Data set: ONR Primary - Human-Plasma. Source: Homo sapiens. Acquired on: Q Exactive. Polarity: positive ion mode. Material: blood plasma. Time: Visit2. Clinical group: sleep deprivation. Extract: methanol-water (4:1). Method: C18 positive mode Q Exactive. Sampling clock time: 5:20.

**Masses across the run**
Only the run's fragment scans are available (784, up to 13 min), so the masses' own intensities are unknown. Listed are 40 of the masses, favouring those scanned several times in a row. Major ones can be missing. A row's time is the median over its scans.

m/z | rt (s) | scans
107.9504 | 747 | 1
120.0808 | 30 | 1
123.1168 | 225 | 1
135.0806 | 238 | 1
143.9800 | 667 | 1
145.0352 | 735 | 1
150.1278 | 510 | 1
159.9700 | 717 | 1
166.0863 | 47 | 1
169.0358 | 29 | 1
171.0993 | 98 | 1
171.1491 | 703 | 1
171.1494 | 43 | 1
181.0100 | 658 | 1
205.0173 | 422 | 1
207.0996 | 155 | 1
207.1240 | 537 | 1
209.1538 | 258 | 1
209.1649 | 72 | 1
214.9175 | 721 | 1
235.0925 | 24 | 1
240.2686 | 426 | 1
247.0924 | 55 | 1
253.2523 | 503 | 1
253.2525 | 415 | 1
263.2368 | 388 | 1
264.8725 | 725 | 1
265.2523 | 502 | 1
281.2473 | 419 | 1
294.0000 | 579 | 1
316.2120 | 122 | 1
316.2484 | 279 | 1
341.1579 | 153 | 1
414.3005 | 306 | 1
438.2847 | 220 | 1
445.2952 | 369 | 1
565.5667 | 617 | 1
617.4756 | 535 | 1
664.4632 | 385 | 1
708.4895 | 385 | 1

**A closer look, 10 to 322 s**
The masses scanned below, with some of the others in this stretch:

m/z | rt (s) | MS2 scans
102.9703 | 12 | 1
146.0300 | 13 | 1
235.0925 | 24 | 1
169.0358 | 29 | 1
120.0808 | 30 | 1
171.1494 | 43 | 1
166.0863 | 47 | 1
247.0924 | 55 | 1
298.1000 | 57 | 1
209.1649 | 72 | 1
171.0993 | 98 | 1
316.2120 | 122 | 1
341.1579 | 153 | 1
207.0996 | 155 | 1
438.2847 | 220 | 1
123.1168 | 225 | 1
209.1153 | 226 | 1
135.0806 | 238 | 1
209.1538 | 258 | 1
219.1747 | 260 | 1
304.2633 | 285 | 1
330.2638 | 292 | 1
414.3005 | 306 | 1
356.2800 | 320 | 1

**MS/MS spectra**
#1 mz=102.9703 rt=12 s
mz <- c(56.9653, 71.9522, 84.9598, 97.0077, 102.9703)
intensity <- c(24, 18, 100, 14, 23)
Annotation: Reads as inorganic or metal-containing ion. Confidence 0.80.

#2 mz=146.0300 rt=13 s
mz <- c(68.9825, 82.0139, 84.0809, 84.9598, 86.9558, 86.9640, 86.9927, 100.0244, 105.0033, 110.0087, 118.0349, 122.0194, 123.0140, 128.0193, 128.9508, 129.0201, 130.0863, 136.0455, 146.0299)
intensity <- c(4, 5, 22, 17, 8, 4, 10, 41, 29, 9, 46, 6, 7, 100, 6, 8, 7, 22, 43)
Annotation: Reads as magnesium adduct ion (MgC3H8NO4+). Confidence 0.95.

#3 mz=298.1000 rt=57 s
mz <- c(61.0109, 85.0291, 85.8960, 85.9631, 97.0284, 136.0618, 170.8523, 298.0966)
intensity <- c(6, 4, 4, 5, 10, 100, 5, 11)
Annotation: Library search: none. No confident formula. Fragments with one fitting formula: 97.0284 C5H5O2+.

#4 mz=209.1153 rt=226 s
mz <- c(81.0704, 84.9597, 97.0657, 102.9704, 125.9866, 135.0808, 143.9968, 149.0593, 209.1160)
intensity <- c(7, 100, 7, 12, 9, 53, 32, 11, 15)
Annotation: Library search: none. No confident formula. Fragments with one fitting formula: 135.0808 C9H11O+, 81.0704 C6H9+.

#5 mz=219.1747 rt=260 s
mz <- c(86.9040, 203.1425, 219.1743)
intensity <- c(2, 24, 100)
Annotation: Ion formula probably C15H23O+. This ion alone may not settle the call. Confidence 0.60.
Annotated peaks:
  219.1743 C15H23O+ precursor
  203.1425 C14H19O+ (CH4 lost)

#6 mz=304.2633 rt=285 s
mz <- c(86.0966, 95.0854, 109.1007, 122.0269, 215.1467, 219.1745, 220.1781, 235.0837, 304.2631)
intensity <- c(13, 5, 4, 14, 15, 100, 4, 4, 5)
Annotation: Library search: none. Candidate ion formulas, none certain: C20H34NO+, score 0.65. Top candidate: [M+H]+ of C20H33NO. Assuming C20H34NO+: assigned product ions: 219.1745 C15H23O+, 109.1007 C8H13+, 95.0854 C7H11+, 86.0966 C5H12N+.

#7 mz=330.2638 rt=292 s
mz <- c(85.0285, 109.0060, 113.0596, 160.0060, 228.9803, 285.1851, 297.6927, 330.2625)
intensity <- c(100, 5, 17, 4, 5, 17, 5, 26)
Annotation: C18H36NO4+; most likely C18H36NO4 as [M]+. No structure assigned. Confidence 0.80. Class: Fatty Acyls.
Possible structures for C18H36NO4 [M]+ (probability):
  CCCCCCCCC(=O)OC(CC(=O)OCC)C[N+](C)(C)C (in silico) (0.14)
  none of these (0.86)
Annotated peaks:
  330.2625 C18H36NO4+ precursor
  113.0596 C6H9O2+
  85.0285 C4H5O2+

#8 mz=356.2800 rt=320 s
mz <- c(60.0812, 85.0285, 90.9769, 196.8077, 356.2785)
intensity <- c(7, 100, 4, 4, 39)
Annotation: A weak lead: CAR 13:1, C20H38NO4, [M]+. Confidence 0.58.
Annotated peaks:
  356.2785 C20H38NO4+ precursor
  85.0285 C4H5O2+
  60.0812 C3H10N+

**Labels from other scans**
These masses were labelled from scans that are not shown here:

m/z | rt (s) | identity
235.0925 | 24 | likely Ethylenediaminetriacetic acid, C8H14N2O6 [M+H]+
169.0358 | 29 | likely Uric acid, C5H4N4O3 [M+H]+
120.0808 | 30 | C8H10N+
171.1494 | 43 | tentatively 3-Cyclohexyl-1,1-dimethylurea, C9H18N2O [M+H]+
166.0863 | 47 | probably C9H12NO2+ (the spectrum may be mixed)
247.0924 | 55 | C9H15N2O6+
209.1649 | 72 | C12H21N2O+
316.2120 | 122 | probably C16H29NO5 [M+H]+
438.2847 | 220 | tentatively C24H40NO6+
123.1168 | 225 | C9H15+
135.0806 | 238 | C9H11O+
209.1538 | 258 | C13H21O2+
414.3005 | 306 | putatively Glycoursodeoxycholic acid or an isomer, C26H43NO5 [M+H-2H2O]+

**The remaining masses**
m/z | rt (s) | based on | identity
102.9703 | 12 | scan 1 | probably an inorganic or metal-containing ion
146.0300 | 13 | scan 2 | probably a magnesium adduct ion
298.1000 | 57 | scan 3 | unassigned
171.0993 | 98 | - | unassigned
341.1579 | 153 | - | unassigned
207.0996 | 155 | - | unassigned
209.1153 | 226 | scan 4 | unassigned
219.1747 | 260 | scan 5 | tentatively C15H23O+
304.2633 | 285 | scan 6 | unassigned
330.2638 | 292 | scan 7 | probably C18H36NO4 [M]+
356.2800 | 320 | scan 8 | tentatively CAR 13:1, C20H38NO4 [M]+